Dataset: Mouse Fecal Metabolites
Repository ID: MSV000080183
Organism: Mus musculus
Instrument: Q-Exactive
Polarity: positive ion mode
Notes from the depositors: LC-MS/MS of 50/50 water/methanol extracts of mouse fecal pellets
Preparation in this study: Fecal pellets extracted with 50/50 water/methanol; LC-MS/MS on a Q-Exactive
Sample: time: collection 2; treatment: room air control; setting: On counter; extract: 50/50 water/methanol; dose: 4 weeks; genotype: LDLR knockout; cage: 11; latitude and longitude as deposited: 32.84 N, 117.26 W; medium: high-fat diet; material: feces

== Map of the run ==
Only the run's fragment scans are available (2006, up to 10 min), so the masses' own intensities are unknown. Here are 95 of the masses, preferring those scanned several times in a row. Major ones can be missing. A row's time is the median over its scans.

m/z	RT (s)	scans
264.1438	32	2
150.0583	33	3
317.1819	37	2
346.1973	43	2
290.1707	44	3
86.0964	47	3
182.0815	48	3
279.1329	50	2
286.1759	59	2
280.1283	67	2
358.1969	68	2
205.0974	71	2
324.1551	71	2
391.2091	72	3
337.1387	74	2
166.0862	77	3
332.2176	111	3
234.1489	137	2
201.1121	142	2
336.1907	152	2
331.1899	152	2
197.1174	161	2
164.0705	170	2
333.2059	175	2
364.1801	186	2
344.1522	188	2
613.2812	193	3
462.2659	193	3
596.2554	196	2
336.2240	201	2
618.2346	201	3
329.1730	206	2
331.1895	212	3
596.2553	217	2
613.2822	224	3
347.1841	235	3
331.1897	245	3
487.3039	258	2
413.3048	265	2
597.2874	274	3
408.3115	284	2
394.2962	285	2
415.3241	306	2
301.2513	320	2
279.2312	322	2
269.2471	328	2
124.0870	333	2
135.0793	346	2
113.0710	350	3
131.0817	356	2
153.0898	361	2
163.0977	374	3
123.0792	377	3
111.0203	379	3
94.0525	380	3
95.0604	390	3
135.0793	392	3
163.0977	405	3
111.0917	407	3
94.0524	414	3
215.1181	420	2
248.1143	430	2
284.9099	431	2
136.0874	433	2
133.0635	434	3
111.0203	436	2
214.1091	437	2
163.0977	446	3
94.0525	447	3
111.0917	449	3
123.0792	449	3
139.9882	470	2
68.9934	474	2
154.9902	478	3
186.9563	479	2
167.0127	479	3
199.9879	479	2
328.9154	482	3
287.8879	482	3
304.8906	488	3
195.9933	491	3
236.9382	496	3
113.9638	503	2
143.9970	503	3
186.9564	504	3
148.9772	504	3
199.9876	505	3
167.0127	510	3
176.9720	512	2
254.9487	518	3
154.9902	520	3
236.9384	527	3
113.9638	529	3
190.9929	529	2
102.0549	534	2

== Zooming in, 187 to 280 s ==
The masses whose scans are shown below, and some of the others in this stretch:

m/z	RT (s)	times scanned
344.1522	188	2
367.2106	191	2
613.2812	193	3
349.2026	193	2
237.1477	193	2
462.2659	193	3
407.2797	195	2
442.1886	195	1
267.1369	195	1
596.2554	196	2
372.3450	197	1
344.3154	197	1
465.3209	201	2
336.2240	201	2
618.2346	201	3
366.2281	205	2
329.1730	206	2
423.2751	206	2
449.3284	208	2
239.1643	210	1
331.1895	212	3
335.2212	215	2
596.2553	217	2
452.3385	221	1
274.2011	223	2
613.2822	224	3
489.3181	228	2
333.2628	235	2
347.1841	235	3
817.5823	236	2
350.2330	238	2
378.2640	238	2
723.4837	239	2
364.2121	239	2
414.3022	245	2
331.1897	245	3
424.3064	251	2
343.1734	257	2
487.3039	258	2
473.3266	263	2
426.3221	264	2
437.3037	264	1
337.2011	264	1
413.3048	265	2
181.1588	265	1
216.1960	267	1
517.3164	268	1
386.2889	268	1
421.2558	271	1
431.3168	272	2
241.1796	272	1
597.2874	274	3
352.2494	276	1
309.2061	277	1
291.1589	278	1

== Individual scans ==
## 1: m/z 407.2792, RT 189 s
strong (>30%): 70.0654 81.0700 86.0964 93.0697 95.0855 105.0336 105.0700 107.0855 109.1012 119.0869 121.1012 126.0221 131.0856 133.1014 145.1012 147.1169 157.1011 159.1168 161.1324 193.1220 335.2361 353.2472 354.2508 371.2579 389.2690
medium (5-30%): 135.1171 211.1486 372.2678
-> Precursor loses H2O to 389.2690, 2 H2O to 371.2579, 3 H2O to 353.2472. Fragments with one fitting formula: 161.1324 C12H17+, 159.1168 C12H15+, 157.1011 C12H13+, 147.1169 C11H15+, 145.1012 C11H13+, 135.1171 C10H15+, 133.1014 C10H13+, 131.0856 C10H11+, 109.1012 C8H13+, 107.0855 C8H11+, 105.0700 C8H9+, 95.0855 C7H11+, 93.0697 C7H9+, 86.0964 C5H12N+, 81.0700 C6H9+, 70.0654 C4H8N+. Possible markers: 86.0964 (leucine or isoleucine immonium), 70.0654 (proline immonium).

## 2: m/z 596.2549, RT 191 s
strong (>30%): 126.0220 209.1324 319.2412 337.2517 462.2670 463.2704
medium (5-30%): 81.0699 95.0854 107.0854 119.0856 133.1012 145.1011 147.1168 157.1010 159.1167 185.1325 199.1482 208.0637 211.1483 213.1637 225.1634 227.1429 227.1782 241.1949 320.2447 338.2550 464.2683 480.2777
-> Tentatively 3-Sulfocholyltaurine, CC(CCC(=O)NCCS(=O)(=O)O)C1CCC2C3C(O)CC4CC(OS(=O)(=O)O)CCC4(C)C3CC(O)C12C or a related isomer (C26H45NO10S2, [M+H]+). Estimated probability 0.52. Class: Steroids and steroid derivatives.
Peak assignments:
81.0699 = C6H9+
95.0854 = C7H11+
107.0854 = C8H11+
119.0856 = C9H11+
126.0220 = C2H8NO3S+
133.1012 = C10H13+
145.1011 = C11H13+
147.1168 = C11H15+
157.1010 = C12H13+
159.1167 = C12H15+
185.1325 = C14H17+
199.1482 = C15H19+
208.0637 = C7H14NO4S+
209.1324 = C16H17+
211.1483 = C16H19+
213.1637 = C16H21+
225.1634 = C17H21+
227.1429 = C16H19O+
227.1782 = C17H23+
241.1949 = C18H25+
319.2412 = C24H31+
337.2517 = C24H33O+
462.2670 = C22H40NO9+
464.2683 = C22H42NO7S+
480.2777 = C22H42NO10+
Structure candidates for C26H45NO10S2 [M+H]+, most likely first:
40% 3-Sulfocholyltaurine, CC(CCC(=O)NCCS(=O)(=O)O)C1CCC2C3C(O)CC4CC(OS(=O)(=O)O)CCC4(C)C3CC(O)C12C
13% CC(CCC(=O)NCCS(=O)(=O)O)C1CCC2C3C(OS(=O)(=O)O)CC4CC(O)CCC4(C)C3CC(O)C12C
6% CC(CCC(=O)NCCS(=O)(=O)O)C1CCC2C3C(OS(=O)(=O)O)C(O)C4CC(O)CCC4(C)C3CCC12C
41% something else

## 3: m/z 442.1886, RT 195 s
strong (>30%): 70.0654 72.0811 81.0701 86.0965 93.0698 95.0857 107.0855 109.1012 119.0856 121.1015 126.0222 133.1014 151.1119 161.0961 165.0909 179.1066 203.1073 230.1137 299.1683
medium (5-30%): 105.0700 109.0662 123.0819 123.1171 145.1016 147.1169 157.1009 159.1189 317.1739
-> Formula candidates: C21H32NO7S+, score 0.40. Fragments with one fitting formula: 157.1009 C12H13+, 147.1169 C11H15+, 145.1016 C11H13+, 133.1014 C10H13+, 123.1171 C9H15+, 119.0856 C9H11+, 109.1012 C8H13+, 107.0855 C8H11+, 105.0700 C8H9+, 95.0857 C7H11+, 93.0698 C7H9+, 86.0965 C5H12N+, 81.0701 C6H9+, 72.0811 C4H10N+, 70.0654 C4H8N+. Possible markers: 86.0965 (leucine or isoleucine immonium), 70.0654 (proline immonium).

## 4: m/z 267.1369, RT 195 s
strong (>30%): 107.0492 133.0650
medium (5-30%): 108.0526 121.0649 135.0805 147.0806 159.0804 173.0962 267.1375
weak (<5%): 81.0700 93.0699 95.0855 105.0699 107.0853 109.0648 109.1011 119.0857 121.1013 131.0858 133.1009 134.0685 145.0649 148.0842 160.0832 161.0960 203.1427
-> C18H19O2+; most likely C18H18O2 as [M+H]+. No structure assigned. Estimated probability 0.77.
Peak assignments:
107.0492 = C7H7O+
121.0649 = C8H9O+
133.0650 = C9H9O+
135.0805 = C9H11O+
147.0806 = C10H11O+
159.0804 = C11H11O+
173.0962 = C12H13O+ (C6H6O lost)
267.1375 = C18H19O2+ precursor
Structure candidates for C18H18O2 [M+H]+, most likely first:
8% 4b,5,6,10b,11,12-hexahydrochrysene-2,8-diol, Oc1ccc2c(c1)CCC1c3ccc(O)cc3CCC21
5% Oc1ccc2c(c1)CCC1(C2)Cc2ccc(O)cc2C1
4% Oc1ccc2c(c1)CC1(CC2)Cc2ccc(O)cc2C1
83% something else

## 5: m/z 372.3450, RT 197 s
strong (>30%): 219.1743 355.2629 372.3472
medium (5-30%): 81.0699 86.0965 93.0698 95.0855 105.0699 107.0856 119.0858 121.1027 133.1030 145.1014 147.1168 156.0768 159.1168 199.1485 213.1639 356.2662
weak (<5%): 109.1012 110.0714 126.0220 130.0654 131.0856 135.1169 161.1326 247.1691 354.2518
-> Best ion formula, uncertain: C22H46NO3+. A better scan would help confirm this.

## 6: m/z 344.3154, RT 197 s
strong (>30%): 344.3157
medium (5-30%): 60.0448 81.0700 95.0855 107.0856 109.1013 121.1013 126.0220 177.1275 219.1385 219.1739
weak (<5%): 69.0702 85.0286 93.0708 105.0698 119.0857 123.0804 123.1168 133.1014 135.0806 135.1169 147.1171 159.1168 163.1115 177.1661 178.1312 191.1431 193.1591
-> Fragments with one fitting formula: 135.1169 C10H15+, 133.1014 C10H13+, 123.1168 C9H15+, 119.0857 C9H11+, 109.1013 C8H13+, 107.0856 C8H11+, 105.0698 C8H9+, 95.0855 C7H11+, 93.0708 C7H9+, 85.0286 C4H5O2+, 81.0700 C6H9+, 69.0702 C5H9+, 60.0448 C2H6NO+.

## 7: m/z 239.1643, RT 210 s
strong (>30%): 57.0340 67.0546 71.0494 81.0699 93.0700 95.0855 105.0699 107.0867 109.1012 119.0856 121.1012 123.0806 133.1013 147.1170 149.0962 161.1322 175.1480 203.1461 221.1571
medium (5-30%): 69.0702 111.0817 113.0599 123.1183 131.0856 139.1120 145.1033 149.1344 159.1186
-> The ion is C14H23O3+. Estimated probability 1.00.
Peak assignments:
57.0340 = C3H5O+
67.0546 = C5H7+
69.0702 = C5H9+
71.0494 = C4H7O+
81.0699 = C6H9+
93.0700 = C7H9+
95.0855 = C7H11+
105.0699 = C8H9+
109.1012 = C8H13+
113.0599 = C6H9O2+
119.0856 = C9H11+
123.0806 = C8H11O+
131.0856 = C10H11+
133.1013 = C10H13+
139.1120 = C9H15O+
147.1170 = C11H15+ (C3H8O3 lost)
149.0962 = C10H13O+ (C4H10O2 lost)
161.1322 = C12H17+ (C2H6O3 lost)
175.1480 = C13H19+ (CH2O2 + H2O lost)

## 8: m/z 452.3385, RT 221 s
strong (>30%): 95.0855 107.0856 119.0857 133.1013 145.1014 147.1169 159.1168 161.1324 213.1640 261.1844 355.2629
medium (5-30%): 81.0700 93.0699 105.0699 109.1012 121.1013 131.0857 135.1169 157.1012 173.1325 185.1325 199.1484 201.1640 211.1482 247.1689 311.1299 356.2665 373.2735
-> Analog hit: cholic acid | CC(CCC(=O)O)C1CCC2C3C(O)CC4CC(O)CCC4(C)C3CC(O)C12C | [M+NH4]+ | delta +26.0157 | +C2H2. Ion C26H46NO5+, neutral C26H42O5. The formula is firmer than the structure.
Peak assignments:
81.0700 = C6H9+
93.0699 = C7H9+
95.0855 = C7H11+
105.0699 = C8H9+
107.0856 = C8H11+
109.1012 = C8H13+
119.0857 = C9H11+
131.0857 = C10H11+
133.1013 = C10H13+
135.1169 = C10H15+
145.1014 = C11H13+
147.1169 = C11H15+
157.1012 = C12H13+
159.1168 = C12H15+
161.1324 = C12H17+
173.1325 = C13H17+
185.1325 = C14H17+
199.1484 = C15H19+
201.1640 = C15H21+
211.1482 = C16H19+
213.1640 = C16H21+
355.2629 = C24H35O2+

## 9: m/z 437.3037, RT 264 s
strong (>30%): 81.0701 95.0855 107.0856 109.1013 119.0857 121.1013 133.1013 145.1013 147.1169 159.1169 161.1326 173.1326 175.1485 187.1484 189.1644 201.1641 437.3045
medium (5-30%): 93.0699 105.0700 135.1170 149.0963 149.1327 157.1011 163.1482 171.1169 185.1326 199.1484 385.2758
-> The ion is C29H41O3+. Estimated probability 1.00.
Peak assignments:
81.0701 = C6H9+
93.0699 = C7H9+
95.0855 = C7H11+
105.0700 = C8H9+
107.0856 = C8H11+
109.1013 = C8H13+
119.0857 = C9H11+
133.1013 = C10H13+
135.1170 = C10H15+
145.1013 = C11H13+
147.1169 = C11H15+
149.0963 = C10H13O+
149.1327 = C11H17+
157.1011 = C12H13+
159.1169 = C12H15+
161.1326 = C12H17+
163.1482 = C12H19+
171.1169 = C13H15+
173.1326 = C13H17+
175.1485 = C13H19+
185.1326 = C14H17+
187.1484 = C14H19+
189.1644 = C14H21+
199.1484 = C15H19+
201.1641 = C15H21+
385.2758 = C25H37O3+ (C4H4 lost)
437.3045 = C29H41O3+ precursor

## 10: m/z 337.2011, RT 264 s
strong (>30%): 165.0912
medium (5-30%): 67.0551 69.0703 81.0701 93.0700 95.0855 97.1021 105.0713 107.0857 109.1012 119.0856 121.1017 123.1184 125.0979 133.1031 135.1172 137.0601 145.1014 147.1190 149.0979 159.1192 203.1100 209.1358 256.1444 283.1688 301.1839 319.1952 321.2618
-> The ion is C19H29O5+. Estimated probability 0.99.
Peak assignments:
67.0551 = C5H7+
69.0703 = C5H9+
81.0701 = C6H9+
93.0700 = C7H9+
95.0855 = C7H11+
97.1021 = C7H13+
107.0857 = C8H11+
109.1012 = C8H13+
119.0856 = C9H11+
135.1172 = C10H15+
137.0601 = C8H9O2+
145.1014 = C11H13+
165.0912 = C10H13O2+
256.1444 = C17H20O2+•
283.1688 = C19H23O2+ (3 H2O lost)

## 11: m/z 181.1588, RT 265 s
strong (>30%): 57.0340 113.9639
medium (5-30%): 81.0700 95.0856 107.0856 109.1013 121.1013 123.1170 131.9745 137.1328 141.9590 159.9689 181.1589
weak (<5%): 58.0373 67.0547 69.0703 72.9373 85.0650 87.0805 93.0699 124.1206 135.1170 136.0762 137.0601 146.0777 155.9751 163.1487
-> The ion is C12H21O+. Estimated probability 1.00.
Peak assignments:
57.0340 = C3H5O+
81.0700 = C6H9+
95.0856 = C7H11+ (C5H10O lost)
107.0856 = C8H11+ (C4H10O lost)
109.1013 = C8H13+ (C4H8O lost)
123.1170 = C9H15+ (C3H6O lost)
137.1328 = C10H17+ (C2H4O lost)
163.1487 = C12H19+ (H2O lost)
181.1589 = C12H21O+ precursor

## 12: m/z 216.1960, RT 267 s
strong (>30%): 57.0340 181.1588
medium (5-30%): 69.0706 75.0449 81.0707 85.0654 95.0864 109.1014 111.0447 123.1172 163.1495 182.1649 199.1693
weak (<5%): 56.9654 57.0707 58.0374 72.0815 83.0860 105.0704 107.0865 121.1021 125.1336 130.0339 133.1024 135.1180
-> The ion is C12H26NO2+. Estimated probability 1.00.
Peak assignments:
57.0340 = C3H5O+
69.0706 = C5H9+
75.0449 = C3H7O2+
81.0707 = C6H9+
85.0654 = C5H9O+
95.0864 = C7H11+
105.0704 = C8H9+
109.1014 = C8H13+
123.1172 = C9H15+
181.1588 = C12H21O+ (H2O + NH3 lost)
199.1693 = C12H23O2+ (NH3 lost)

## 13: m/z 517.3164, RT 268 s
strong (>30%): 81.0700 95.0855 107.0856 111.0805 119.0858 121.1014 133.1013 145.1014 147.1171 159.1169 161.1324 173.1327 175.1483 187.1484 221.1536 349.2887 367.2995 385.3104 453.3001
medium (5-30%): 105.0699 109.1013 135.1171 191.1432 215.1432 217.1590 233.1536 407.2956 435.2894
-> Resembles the [M+H]+ spectrum of ilexgeninA (CC1CCC2(C(=O)O)CCC3(C)C(=CCC4C5(C)CCC(O)C(C)(C(=O)O)C5CCC43C)C2C1(C)O, m/z 503.3367); the precursor differs by +O -H2. So [M+H]+ of C30H44O7. Reads as CH2 oxidized to a carbonyl. The scaffold is a hypothesis.
Peak assignments:
81.0700 = C6H9+
95.0855 = C7H11+
105.0699 = C8H9+
107.0856 = C8H11+
109.1013 = C8H13+
119.0858 = C9H11+
133.1013 = C10H13+
135.1171 = C10H15+
145.1014 = C11H13+
147.1171 = C11H15+
159.1169 = C12H15+
161.1324 = C12H17+
173.1327 = C13H17+
175.1483 = C13H19+
187.1484 = C14H19+
191.1432 = C13H19O+
215.1432 = C15H19O+
221.1536 = C14H21O2+
233.1536 = C15H21O2+
407.2956 = C28H39O2+
435.2894 = C29H39O3+
453.3001 = C29H41O4+ (CH2O2 + H2O lost)

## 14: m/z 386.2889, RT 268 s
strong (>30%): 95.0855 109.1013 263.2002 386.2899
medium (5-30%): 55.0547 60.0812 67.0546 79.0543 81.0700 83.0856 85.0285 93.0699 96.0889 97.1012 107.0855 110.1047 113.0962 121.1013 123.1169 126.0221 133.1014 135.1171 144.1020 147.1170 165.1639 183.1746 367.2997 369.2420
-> The ion is C21H40NO5+. Estimated probability 1.00.
Peak assignments:
55.0547 = C4H7+
60.0812 = C3H10N+
67.0546 = C5H7+
79.0543 = C6H7+
81.0700 = C6H9+
83.0856 = C6H11+
85.0285 = C4H5O2+
93.0699 = C7H9+
95.0855 = C7H11+
97.1012 = C7H13+
107.0855 = C8H11+
109.1013 = C8H13+
113.0962 = C7H13O+
123.1169 = C9H15+
133.1014 = C10H13+
135.1171 = C10H15+
144.1020 = C7H14NO2+
147.1170 = C11H15+
165.1639 = C12H21+
183.1746 = C12H23O+
386.2899 = C21H40NO5+ precursor

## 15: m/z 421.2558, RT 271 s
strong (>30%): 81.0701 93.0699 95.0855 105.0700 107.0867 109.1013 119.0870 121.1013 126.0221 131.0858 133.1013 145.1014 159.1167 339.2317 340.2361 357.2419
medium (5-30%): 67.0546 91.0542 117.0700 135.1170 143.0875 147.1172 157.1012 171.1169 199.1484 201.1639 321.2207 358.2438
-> The ion is C24H37O6+. Estimated probability 1.00. Class: Steroids and steroid derivatives.
Peak assignments:
67.0546 = C5H7+
81.0701 = C6H9+
91.0542 = C7H7+
93.0699 = C7H9+
95.0855 = C7H11+
105.0700 = C8H9+
109.1013 = C8H13+
117.0700 = C9H9+
131.0858 = C10H11+
133.1013 = C10H13+
135.1170 = C10H15+
145.1014 = C11H13+
147.1172 = C11H15+
157.1012 = C12H13+
159.1167 = C12H15+
171.1169 = C13H15+
199.1484 = C15H19+
201.1639 = C15H21+
321.2207 = C23H29O+
339.2317 = C23H31O2+
357.2419 = C23H33O3+ (CH2O2 + H2O lost)

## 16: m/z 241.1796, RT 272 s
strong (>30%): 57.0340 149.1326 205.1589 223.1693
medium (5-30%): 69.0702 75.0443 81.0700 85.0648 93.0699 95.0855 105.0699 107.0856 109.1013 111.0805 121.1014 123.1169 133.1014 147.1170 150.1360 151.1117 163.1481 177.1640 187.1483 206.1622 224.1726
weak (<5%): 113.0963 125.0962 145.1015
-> C14H25O3+; most likely C14H24O3 as [M+H]+. No structure assigned. Estimated probability 0.79.
Peak assignments:
57.0340 = C3H5O+
69.0702 = C5H9+
75.0443 = C3H7O2+
81.0700 = C6H9+
85.0648 = C5H9O+
93.0699 = C7H9+
95.0855 = C7H11+
105.0699 = C8H9+
107.0856 = C8H11+
109.1013 = C8H13+
111.0805 = C7H11O+
113.0963 = C7H13O+
123.1169 = C9H15+
125.0962 = C8H13O+
145.1015 = C11H13+
147.1170 = C11H15+
149.1326 = C11H17+ (C3H8O3 lost)
151.1117 = C10H15O+ (C4H10O2 lost)
163.1481 = C12H19+ (C2H6O3 lost)
177.1640 = C13H21+ (CH2O2 + H2O lost)
187.1483 = C14H19+ (3 H2O lost)
205.1589 = C14H21O+ (2 H2O lost)
223.1693 = C14H23O2+ (H2O lost)

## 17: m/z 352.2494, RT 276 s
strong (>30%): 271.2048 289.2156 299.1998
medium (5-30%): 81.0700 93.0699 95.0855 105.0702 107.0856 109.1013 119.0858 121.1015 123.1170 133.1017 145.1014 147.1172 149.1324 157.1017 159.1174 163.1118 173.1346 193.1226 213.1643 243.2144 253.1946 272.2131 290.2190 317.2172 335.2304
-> C20H34NO4+; most likely C20H30O4 as [M+NH4]+. No structure assigned. Estimated probability 0.97.
Peak assignments:
81.0700 = C6H9+
93.0699 = C7H9+
95.0855 = C7H11+
105.0702 = C8H9+
107.0856 = C8H11+
109.1013 = C8H13+
119.0858 = C9H11+
123.1170 = C9H15+
133.1017 = C10H13+
145.1014 = C11H13+
147.1172 = C11H15+
149.1324 = C11H17+
157.1017 = C12H13+
159.1174 = C12H15+
163.1118 = C11H15O+
193.1226 = C12H17O2+
253.1946 = C19H25+
271.2048 = C19H27O+
289.2156 = C19H29O2+ (CH5NO2 lost)
299.1998 = C20H27O2+ (2 H2O + NH3 lost)

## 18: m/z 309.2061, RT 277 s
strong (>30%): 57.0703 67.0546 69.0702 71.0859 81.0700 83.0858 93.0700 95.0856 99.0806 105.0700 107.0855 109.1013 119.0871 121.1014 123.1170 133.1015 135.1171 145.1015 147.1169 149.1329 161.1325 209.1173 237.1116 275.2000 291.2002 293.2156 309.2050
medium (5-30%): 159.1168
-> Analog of FA 18:3;O; mass difference +13.9793, +O -H2. So [M+H]+ of C18H28O4. The scaffold is a hypothesis.
Peak assignments:
57.0703 = C4H9+
67.0546 = C5H7+
69.0702 = C5H9+
71.0859 = C5H11+
81.0700 = C6H9+
83.0858 = C6H11+
93.0700 = C7H9+
95.0856 = C7H11+
99.0806 = C6H11O+
105.0700 = C8H9+
107.0855 = C8H11+
109.1013 = C8H13+
123.1170 = C9H15+
133.1015 = C10H13+
135.1171 = C10H15+
145.1015 = C11H13+
147.1169 = C11H15+
149.1329 = C11H17+
159.1168 = C12H15+
161.1325 = C12H17+
309.2050 = C18H29O4+ precursor

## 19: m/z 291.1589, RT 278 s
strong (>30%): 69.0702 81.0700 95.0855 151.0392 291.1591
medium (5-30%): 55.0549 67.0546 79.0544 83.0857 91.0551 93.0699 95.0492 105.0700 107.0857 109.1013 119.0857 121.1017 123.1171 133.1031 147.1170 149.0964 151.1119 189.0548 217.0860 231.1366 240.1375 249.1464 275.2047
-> Best ion formula, uncertain: C17H23O4+. Estimated probability 0.79.
Peak assignments:
55.0549 = C4H7+
67.0546 = C5H7+
69.0702 = C5H9+
79.0544 = C6H7+
81.0700 = C6H9+
83.0857 = C6H11+
91.0551 = C7H7+
93.0699 = C7H9+
95.0492 = C6H7O+
95.0855 = C7H11+
105.0700 = C8H9+
107.0857 = C8H11+
109.1013 = C8H13+
119.0857 = C9H11+
123.1171 = C9H15+
147.1170 = C11H15+
149.0964 = C10H13O+
151.0392 = C8H7O3+
151.1119 = C10H15O+
189.0548 = C11H9O3+
217.0860 = C13H13O3+ (C4H10O lost)
231.1366 = C15H19O2+ (C2H4O2 lost)
291.1591 = C17H23O4+ precursor

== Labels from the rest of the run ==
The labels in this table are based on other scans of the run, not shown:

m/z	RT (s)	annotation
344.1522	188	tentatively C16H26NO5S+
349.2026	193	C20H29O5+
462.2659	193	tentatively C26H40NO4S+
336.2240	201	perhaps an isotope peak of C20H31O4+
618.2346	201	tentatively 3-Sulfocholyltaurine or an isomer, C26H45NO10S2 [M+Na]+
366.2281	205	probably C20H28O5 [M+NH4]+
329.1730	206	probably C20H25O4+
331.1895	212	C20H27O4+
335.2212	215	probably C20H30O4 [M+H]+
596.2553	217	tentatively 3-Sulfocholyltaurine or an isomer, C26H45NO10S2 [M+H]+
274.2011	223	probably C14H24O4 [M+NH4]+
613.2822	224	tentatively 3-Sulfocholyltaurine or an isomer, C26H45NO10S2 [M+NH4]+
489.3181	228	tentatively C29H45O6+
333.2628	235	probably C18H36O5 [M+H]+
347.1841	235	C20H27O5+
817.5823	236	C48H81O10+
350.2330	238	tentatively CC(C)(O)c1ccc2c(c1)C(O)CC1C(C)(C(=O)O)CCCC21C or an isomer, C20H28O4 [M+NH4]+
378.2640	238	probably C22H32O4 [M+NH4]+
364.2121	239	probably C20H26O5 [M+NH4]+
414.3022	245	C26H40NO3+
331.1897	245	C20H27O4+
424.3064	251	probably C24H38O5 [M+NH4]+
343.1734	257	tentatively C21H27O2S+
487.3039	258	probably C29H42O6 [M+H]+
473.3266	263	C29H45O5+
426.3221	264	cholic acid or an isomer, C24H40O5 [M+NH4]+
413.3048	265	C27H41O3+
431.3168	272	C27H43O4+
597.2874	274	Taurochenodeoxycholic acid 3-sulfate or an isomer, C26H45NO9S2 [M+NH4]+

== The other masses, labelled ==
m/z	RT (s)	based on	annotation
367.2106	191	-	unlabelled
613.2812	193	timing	probably [M+NH4]+ of the molecule that gives 596.2554 (tentatively 3-Sulfocholyltaurine or an isomer)
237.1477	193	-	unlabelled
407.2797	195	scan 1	unlabelled
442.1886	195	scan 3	unlabelled
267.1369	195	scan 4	probably C18H18O2 [M+H]+
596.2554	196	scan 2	tentatively 3-Sulfocholyltaurine or an isomer, C26H45NO10S2 [M+H]+
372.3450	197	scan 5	tentatively C22H46NO3+
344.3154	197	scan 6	unlabelled
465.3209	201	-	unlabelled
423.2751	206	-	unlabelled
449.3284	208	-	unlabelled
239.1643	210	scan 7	C14H23O3+
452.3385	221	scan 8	probably C26H42O5 [M+NH4]+
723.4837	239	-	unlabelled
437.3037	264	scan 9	C29H41O3+
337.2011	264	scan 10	C19H29O5+
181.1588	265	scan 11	C12H21O+
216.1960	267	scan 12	C12H26NO2+
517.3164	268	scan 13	probably C30H44O7 [M+H]+
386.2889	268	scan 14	C21H40NO5+
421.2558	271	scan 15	C24H37O6+
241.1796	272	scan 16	probably C14H24O3 [M+H]+
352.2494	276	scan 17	probably C20H30O4 [M+NH4]+
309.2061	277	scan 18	probably C18H28O4 [M+H]+
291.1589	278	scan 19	tentatively C17H23O4+

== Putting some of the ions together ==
- At 196 s, 2 masses probably come from one molecule, tentatively 3-Sulfocholyltaurine or an isomer (C26H45NO10S2): 596.2554 [M+H]+ and 613.2812 [M+NH4]+.